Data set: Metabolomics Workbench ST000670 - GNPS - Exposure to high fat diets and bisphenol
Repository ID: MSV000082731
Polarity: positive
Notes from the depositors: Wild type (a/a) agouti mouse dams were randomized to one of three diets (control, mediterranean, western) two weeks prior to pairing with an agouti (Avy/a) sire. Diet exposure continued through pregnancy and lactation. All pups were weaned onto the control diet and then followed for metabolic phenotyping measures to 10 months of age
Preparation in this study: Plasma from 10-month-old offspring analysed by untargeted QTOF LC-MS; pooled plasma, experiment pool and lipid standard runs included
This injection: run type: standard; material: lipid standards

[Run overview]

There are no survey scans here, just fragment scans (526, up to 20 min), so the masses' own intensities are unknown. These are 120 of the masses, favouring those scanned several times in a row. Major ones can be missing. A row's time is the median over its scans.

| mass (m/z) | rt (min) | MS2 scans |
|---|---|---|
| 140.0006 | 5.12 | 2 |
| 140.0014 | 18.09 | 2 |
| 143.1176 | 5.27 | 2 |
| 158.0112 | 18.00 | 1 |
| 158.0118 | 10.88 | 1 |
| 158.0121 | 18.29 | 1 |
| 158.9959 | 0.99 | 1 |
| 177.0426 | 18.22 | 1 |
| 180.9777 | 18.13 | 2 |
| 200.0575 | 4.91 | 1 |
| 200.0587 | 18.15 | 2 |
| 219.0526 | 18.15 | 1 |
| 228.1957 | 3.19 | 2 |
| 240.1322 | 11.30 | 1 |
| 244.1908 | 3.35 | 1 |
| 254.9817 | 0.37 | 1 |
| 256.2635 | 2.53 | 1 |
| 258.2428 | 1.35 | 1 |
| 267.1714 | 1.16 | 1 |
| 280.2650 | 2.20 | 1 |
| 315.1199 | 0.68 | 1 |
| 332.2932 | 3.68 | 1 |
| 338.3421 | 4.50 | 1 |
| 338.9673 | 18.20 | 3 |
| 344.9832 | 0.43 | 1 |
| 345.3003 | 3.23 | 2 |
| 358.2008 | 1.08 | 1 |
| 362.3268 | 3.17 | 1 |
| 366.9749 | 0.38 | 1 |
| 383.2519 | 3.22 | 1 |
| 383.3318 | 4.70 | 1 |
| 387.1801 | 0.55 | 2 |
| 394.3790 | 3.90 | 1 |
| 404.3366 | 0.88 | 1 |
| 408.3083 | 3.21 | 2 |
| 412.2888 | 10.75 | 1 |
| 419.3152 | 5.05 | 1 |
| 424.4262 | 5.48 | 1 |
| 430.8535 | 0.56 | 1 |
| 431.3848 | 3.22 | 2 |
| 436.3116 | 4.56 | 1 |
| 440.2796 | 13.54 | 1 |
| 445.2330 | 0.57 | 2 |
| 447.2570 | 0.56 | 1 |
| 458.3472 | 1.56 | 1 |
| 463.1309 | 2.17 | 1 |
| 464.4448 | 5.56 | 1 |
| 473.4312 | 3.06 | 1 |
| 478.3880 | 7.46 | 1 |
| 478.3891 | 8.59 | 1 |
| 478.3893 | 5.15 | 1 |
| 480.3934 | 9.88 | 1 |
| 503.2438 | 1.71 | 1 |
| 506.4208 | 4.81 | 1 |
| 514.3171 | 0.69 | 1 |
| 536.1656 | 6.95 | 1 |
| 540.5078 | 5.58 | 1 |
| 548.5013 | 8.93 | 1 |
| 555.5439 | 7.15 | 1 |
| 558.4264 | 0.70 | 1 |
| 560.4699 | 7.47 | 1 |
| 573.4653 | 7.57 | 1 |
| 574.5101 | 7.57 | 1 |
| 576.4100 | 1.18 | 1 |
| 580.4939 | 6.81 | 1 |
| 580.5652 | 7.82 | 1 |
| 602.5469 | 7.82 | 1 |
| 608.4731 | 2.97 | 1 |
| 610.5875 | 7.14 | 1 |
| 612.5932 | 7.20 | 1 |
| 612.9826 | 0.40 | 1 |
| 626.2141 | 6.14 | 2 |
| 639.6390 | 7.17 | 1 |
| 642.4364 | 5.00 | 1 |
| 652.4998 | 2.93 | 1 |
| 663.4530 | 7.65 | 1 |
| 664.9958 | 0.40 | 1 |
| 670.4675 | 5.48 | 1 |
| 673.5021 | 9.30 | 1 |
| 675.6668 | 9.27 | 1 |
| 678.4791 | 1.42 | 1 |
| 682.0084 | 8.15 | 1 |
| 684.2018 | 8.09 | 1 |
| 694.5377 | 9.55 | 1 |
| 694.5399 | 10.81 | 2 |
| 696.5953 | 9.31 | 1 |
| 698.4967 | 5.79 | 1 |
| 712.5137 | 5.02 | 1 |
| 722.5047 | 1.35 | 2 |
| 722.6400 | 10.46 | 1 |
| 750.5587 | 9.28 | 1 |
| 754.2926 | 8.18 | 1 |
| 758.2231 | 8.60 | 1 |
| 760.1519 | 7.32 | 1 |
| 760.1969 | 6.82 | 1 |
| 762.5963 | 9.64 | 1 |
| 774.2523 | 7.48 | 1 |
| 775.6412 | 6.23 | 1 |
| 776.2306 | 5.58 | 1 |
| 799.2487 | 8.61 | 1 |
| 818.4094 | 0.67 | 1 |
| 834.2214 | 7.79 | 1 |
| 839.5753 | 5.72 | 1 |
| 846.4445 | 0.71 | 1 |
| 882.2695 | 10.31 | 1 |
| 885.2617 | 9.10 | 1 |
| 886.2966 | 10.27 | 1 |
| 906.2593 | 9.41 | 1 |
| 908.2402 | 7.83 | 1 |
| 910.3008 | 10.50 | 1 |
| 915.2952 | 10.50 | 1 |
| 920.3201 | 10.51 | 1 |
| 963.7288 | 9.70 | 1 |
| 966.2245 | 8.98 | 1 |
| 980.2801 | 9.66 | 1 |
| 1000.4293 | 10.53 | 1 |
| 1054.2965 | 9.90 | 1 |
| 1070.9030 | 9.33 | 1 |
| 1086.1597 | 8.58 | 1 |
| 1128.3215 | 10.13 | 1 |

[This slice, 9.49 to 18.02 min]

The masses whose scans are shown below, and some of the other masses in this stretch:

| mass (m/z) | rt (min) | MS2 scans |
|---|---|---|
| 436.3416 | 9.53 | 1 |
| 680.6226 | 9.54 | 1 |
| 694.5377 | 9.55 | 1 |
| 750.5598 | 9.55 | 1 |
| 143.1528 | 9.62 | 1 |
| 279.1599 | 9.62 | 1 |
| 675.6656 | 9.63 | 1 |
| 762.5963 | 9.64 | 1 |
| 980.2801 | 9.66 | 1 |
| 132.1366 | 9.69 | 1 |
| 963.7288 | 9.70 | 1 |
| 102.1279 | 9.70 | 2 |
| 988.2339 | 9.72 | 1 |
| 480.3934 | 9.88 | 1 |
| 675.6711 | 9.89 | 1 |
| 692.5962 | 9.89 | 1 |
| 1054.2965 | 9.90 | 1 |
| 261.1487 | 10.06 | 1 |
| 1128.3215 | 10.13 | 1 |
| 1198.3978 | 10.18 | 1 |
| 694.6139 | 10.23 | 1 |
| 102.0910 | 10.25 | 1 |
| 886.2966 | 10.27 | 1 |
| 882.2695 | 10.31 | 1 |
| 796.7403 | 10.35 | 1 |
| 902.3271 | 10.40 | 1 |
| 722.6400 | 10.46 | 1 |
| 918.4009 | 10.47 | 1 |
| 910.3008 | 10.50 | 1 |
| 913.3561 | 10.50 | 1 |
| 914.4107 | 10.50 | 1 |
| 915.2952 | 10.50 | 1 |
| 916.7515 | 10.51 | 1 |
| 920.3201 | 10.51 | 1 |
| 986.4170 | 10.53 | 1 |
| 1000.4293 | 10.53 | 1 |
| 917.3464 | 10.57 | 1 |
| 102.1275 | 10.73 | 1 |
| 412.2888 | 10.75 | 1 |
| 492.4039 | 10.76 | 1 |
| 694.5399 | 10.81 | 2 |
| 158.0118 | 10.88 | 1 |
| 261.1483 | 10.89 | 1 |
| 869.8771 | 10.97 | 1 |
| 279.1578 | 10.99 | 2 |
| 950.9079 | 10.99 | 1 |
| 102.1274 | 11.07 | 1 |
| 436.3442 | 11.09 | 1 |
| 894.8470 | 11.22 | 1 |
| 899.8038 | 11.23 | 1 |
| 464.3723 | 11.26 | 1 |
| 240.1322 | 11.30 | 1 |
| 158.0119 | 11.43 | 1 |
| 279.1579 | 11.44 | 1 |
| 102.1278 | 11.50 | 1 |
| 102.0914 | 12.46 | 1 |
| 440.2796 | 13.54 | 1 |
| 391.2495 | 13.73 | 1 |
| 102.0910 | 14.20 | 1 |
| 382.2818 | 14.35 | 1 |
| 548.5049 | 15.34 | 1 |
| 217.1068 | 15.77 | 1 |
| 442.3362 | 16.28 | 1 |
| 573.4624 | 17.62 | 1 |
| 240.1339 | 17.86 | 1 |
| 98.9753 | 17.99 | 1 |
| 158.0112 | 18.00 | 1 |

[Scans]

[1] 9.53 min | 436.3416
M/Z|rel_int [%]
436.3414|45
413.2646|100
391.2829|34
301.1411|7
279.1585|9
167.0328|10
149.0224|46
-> Composition C26H46NO4+; not identified further. A better scan would help confirm this.

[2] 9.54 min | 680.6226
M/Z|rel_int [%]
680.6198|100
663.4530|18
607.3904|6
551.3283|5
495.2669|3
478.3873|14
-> Best ion formula, uncertain: C42H82NO5+. A better scan would help confirm this.

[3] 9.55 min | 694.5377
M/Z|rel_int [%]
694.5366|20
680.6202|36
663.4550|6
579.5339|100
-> Composition C37H77NO8P+; not identified further.

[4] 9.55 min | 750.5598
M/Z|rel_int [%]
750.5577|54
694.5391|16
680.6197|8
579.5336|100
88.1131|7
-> Fragments with one fitting formula: 88.1131 C5H14N+. Tentative formulas, best first: C40H81NO9P+ 0.21. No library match.

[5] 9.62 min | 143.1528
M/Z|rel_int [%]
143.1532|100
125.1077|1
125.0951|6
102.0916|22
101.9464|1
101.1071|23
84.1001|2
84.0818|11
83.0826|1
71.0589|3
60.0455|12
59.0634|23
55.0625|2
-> Likely formula C8H18N2 ([M+H]+, ion C8H19N2+).

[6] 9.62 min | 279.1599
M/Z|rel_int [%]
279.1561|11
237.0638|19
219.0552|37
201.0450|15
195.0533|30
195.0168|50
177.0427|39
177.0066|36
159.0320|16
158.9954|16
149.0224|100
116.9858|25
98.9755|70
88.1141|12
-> Likely formula C16H22O4 ([M+H]+, ion C16H23O4+). Much of the strong signal is not assigned to this ion.

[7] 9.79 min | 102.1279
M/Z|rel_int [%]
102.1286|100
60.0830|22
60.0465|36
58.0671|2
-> Best ion formula, uncertain: C6H16N+.

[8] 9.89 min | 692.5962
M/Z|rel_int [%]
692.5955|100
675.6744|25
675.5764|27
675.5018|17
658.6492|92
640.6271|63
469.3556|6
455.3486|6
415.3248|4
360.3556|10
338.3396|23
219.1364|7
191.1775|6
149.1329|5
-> Reads as inorganic or metal-containing ion.

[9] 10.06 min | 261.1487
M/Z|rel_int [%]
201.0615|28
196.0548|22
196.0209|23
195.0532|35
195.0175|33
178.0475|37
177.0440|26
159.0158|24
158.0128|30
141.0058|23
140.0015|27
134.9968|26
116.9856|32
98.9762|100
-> Best ion formula, uncertain: C16H21O3+. Another ion of the same compound would help confirm this. Much of the strong signal is not assigned to this ion.

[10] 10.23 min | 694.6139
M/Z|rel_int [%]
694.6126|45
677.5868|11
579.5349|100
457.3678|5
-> Level 4: C46H80NO3+.
Peak formulas, by exact mass:
  457.3678: C30H49O3+
  579.5349: C40H69NO+•
  677.5868: C46H77O3+ loss of NH3
  694.6126: C46H80NO3+ precursor

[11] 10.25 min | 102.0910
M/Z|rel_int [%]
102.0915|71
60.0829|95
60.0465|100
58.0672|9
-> Best ion formula, uncertain: C5H12NO+.

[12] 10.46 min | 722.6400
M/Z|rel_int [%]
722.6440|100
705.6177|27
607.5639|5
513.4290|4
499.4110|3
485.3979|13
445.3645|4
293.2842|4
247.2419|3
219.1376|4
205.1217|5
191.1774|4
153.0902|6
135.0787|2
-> Best ion formula, uncertain: C48H84NO3+.
Peak formulas, by exact mass:
  153.0902: C9H13O2+
  205.1217: C13H17O2+
  219.1376: C14H19O2+
  247.2419: C18H31+
  293.2842: C20H37O+
  485.3979: C32H53O3+
  513.4290: C34H57O3+
  705.6177: C48H81O3+ loss of NH3
  722.6440: C48H84NO3+ precursor
Candidates for C48H80O3 [M+NH4]+, with the chance of each:
  0.17 CCCCCCCCCCCCCCCCCCCC(=O)Oc1cc2c(c(C)c1C)OC(C)(CCC=C(C)CCC=C(C)CCC=C(C)C)CC2 (in silico)
  0.83 something else

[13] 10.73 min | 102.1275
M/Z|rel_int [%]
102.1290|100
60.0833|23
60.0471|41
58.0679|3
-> Best ion formula, uncertain: C6H16N+.

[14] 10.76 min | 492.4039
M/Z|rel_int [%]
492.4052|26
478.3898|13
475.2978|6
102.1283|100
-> Best ion formula, uncertain: C30H54NO4+.
Peak formulas, by exact mass:
  102.1283: C6H16N+
  478.3898: C29H52NO4+ loss of CH2
  492.4052: C30H54NO4+ precursor

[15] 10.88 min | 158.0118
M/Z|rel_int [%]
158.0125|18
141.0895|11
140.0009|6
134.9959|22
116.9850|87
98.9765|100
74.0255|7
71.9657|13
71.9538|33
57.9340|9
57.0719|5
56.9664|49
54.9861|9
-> Reads as calcium adduct ion (CaC4H8NO3+).

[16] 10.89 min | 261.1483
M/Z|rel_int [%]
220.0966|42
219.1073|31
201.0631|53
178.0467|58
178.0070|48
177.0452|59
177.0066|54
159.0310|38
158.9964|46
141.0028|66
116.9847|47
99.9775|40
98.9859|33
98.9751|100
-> Composition C16H21O3+; not identified further. Another ion of the same compound would help confirm this. Much of the strong signal is not assigned to this ion.

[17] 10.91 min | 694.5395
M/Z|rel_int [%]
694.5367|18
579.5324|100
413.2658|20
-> Composition C37H77NO8P+; not identified further.

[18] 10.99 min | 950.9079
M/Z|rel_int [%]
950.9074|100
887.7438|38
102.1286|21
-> Best ion formula, uncertain: C60H120NO6+. A better scan would help confirm this.

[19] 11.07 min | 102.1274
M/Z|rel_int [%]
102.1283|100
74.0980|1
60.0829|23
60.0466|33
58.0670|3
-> Best ion formula, uncertain: C6H16N+.

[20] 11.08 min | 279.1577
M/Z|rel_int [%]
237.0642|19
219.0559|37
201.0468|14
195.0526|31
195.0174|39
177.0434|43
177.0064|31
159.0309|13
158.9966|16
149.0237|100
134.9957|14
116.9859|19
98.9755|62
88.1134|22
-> Likely formula C16H22O4 ([M+H]+, ion C16H23O4+). Much of the strong signal is not assigned to this ion.

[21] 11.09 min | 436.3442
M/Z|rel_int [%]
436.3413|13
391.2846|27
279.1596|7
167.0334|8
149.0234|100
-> Likely formula C26H42O4 ([M+NH4]+, ion C26H46NO4+). Class: Benzene and substituted derivatives. A better scan would help confirm this.
Peak formulas, by exact mass:
  149.0234: C8H5O3+
  167.0334: C8H7O4+
  279.1596: C16H23O4+
  391.2846: C24H39O4+ loss of C2H7N
  436.3413: C26H46NO4+ precursor

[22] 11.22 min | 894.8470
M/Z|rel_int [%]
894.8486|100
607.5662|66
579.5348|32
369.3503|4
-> Likely formula C56H108O6 ([M+NH4]+, ion C56H112NO6+). Class: Glycerolipids.
Peak formulas, by exact mass:
  369.3503: C27H45+
  579.5348: C37H71O4+
  607.5662: C39H75O4+
  894.8486: C56H112NO6+ precursor

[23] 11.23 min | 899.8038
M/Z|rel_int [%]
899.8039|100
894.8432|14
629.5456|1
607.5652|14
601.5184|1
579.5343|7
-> Appears at about the same time as scan 22, and the two masses fit one molecule, C56H108O6, as [M+NH4]+ there and [M+Na]+ here. So this ion is probably C56H108NaO6+.
Peak formulas, by exact mass:
  601.5184: C37H70NaO4+
  629.5456: C39H74NaO4+
  899.8039: C56H108NaO6+ precursor

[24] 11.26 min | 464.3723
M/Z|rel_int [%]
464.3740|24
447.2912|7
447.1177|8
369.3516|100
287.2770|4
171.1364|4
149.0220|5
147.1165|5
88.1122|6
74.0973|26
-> Best ion formula, uncertain: C28H50NO4+. Class: Benzene and substituted derivatives. A better scan would help confirm this.
Peak formulas, by exact mass:
  147.1165: C11H15+
  369.3516: C27H45+ loss of CH5NO4
  464.3740: C28H50NO4+ precursor

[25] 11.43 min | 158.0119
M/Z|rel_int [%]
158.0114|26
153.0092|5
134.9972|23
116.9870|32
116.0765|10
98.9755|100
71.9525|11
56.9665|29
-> Reads as calcium adduct ion (CaC4H8NO3+).

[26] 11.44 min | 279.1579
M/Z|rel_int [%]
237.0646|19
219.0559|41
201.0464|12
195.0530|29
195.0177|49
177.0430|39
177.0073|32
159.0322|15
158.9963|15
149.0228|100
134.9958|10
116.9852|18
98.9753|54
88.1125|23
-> Likely formula C16H22O4 ([M+H]+, ion C16H23O4+). Much of the strong signal is not assigned to this ion.

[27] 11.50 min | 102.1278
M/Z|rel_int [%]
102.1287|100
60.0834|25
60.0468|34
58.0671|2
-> Best ion formula, uncertain: C6H16N+.

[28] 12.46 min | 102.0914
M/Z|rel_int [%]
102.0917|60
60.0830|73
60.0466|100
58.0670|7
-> Best ion formula, uncertain: C5H12NO+.

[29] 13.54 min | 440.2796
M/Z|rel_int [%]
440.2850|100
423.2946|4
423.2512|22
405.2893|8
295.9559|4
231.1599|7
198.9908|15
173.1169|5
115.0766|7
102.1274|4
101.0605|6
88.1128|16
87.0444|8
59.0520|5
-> Fragments with one fitting formula: 102.1274 C6H16N+, 101.0605 C5H9O2+, 88.1128 C5H14N+, 87.0444 C4H7O2+. Formula: undetermined. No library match.

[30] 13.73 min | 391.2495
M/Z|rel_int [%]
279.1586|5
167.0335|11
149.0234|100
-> Tentative formulas, best first: C23H35O5+ 0.41. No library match.

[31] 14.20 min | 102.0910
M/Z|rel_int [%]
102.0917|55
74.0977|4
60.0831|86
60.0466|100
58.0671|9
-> Best ion formula, uncertain: C5H12NO+.

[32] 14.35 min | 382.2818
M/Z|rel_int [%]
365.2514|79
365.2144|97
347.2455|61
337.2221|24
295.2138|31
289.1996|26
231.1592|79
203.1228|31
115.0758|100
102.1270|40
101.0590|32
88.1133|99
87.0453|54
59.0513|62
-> Neutral losses: H2O + NH3 to 347.2455. Fragments with one fitting formula: 115.0758 C6H11O2+, 102.1270 C6H16N+. Formula: undetermined. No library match.

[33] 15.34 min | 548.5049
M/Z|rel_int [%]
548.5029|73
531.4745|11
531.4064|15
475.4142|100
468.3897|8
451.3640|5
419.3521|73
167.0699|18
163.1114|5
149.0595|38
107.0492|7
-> Likely Irganox 1076, CCCCCCCCCCCCCCCCCCOC(=O)CCc1cc(C(C)(C)C)c(O)c(C(C)(C)C)c1 or a close isomer (C35H62O3, [M+NH4]+). Class: Fatty Acyls.
Peak formulas, by exact mass:
  107.0492: C7H7O+
  149.0595: C9H9O2+
  163.1114: C11H15O+
  167.0699: C9H11O3+
  419.3521: C27H47O3+
  475.4142: C31H55O3+ loss of C4H11N
  531.4745: C35H63O3+ loss of NH3
  548.5029: C35H66NO3+ precursor
Candidates for C35H62O3 [M+NH4]+, with the chance of each:
  0.38 Irganox 1076, CCCCCCCCCCCCCCCCCCOC(=O)CCc1cc(C(C)(C)C)c(O)c(C(C)(C)C)c1
  0.03 octadecyl 3-(2,3-ditert-butyl-4-hydroxyphenyl)propanoate, CCCCCCCCCCCCCCCCCCOC(=O)CCc1ccc(O)c(C(C)(C)C)c1C(C)(C)C
  0.59 something else

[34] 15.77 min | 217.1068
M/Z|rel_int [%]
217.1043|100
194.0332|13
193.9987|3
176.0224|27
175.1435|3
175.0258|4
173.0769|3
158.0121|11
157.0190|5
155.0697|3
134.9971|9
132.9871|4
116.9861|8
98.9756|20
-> Formula: undetermined. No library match.

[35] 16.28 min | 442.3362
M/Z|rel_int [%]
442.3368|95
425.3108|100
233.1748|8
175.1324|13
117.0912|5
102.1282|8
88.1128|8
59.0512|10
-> Likely PPG (7), CC(O)COC(C)COC(C)COC(C)COC(C)COC(C)COC(C)CO or a close isomer (C21H44O8, [M+NH4]+). Class: Organooxygen compounds.
Peak formulas, by exact mass:
  117.0912: C6H13O2+
  175.1324: C9H19O3+
  233.1748: C12H25O4+
  425.3108: C21H45O8+ loss of NH3
  442.3368: C21H48NO8+ precursor
Candidates for C21H44O8 [M+NH4]+, with the chance of each:
  0.20 PPG (7), CC(O)COC(C)COC(C)COC(C)COC(C)COC(C)COC(C)CO
  0.07 CC(O)COCC(C)OCC(C)OCC(C)OCC(C)OCC(C)OCC(C)O
  0.06 OCCCOCCCOCCCOCCCOCCCOCCCOCCCO
  0.67 something else

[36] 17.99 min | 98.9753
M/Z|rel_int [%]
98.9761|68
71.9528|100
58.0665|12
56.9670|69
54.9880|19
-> Reads as inorganic or metal-containing ion.

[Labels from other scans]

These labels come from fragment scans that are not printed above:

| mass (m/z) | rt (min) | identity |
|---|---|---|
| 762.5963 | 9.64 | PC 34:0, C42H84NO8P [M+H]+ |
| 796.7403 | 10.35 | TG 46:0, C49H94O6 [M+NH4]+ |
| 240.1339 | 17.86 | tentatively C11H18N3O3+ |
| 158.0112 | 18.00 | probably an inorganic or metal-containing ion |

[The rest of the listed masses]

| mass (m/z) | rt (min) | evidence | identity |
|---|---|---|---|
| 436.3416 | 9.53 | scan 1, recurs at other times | probably C26H46NO4+ (perhaps background, or a peak's tail) |
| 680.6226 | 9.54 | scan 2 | tentatively C42H82NO5+ |
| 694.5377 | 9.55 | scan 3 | probably C37H77NO8P+ |
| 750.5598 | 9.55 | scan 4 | unknown |
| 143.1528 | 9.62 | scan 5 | probably C8H18N2 [M+H]+ |
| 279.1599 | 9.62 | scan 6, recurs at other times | probably C16H22O4 [M+H]+ (the spectrum may be mixed) (perhaps background, or a peak's tail) |
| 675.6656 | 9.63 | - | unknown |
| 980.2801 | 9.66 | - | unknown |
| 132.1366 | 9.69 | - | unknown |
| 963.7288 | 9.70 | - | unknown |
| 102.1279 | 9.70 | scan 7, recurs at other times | tentatively C6H16N+ (perhaps background, or a peak's tail) |
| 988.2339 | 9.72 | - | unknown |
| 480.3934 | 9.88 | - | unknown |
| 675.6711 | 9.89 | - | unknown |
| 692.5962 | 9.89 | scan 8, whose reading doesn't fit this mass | unknown |
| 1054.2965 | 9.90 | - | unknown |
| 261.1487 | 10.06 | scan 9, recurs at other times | tentatively C16H21O3+ (the spectrum may be mixed) (perhaps background, or a peak's tail) |
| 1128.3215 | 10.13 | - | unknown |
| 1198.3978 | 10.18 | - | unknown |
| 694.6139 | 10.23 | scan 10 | C46H80NO3+ |
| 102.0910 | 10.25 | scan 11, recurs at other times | tentatively C5H12NO+ (perhaps background, or a peak's tail) |
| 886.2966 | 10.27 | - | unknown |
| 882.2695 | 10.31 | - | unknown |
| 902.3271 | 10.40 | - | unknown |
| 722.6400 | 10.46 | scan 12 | tentatively C48H84NO3+ |
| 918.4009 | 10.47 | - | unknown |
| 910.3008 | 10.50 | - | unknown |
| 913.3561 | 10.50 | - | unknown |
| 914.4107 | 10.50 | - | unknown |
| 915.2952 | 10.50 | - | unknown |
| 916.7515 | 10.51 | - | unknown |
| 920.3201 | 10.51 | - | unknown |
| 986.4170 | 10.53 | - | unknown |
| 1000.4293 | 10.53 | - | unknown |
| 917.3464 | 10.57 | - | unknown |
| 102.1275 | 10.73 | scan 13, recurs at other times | tentatively C6H16N+ (perhaps background, or a peak's tail) |
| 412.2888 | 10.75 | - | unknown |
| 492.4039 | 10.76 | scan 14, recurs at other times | tentatively C30H54NO4+ (perhaps background, or a peak's tail) |
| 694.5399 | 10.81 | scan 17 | probably C37H77NO8P+ |
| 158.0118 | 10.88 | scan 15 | probably a calcium adduct ion |
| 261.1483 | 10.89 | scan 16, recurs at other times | probably C16H21O3+ (the spectrum may be mixed) (perhaps background, or a peak's tail) |
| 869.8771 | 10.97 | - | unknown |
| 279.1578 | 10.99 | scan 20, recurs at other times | probably C16H22O4 [M+H]+ (the spectrum may be mixed) (perhaps background, or a peak's tail) |
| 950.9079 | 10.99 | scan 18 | tentatively C60H120NO6+ |
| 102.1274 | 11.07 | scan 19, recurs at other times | tentatively C6H16N+ (perhaps background, or a peak's tail) |
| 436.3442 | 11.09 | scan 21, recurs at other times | probably C26H42O4 [M+NH4]+ (perhaps background, or a peak's tail) |
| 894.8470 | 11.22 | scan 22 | probably C56H108O6 [M+NH4]+ |
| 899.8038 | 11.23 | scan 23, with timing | probably [M+Na]+ of the molecule that gives 894.8470 (C56H108O6) |
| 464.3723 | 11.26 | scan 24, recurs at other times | tentatively C28H50NO4+ (perhaps background, or a peak's tail) |
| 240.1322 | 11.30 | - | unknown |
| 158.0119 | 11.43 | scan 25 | probably a calcium adduct ion |
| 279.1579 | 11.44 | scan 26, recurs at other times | probably C16H22O4 [M+H]+ (the spectrum may be mixed) (perhaps background, or a peak's tail) |
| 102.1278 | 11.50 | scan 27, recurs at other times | tentatively C6H16N+ (perhaps background, or a peak's tail) |
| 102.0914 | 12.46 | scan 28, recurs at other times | tentatively C5H12NO+ (perhaps background, or a peak's tail) |
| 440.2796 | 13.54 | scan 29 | unknown |
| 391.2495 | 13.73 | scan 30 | unknown |
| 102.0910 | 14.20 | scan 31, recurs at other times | tentatively C5H12NO+ (perhaps background, or a peak's tail) |
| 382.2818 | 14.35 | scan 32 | unknown |
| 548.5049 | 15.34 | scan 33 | likely Irganox 1076 or an isomer, C35H62O3 [M+NH4]+, usually a lab contaminant |
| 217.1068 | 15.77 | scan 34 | unknown |
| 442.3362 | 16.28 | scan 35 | likely PPG (7) or an isomer, C21H44O8 [M+NH4]+, usually a lab contaminant |
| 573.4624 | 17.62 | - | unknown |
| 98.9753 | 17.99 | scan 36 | probably an inorganic or metal-containing ion |

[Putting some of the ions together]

- At 11.22 min, 2 masses probably come from one molecule, C56H108O6: 894.8470 [M+NH4]+ and 899.8038 [M+Na]+.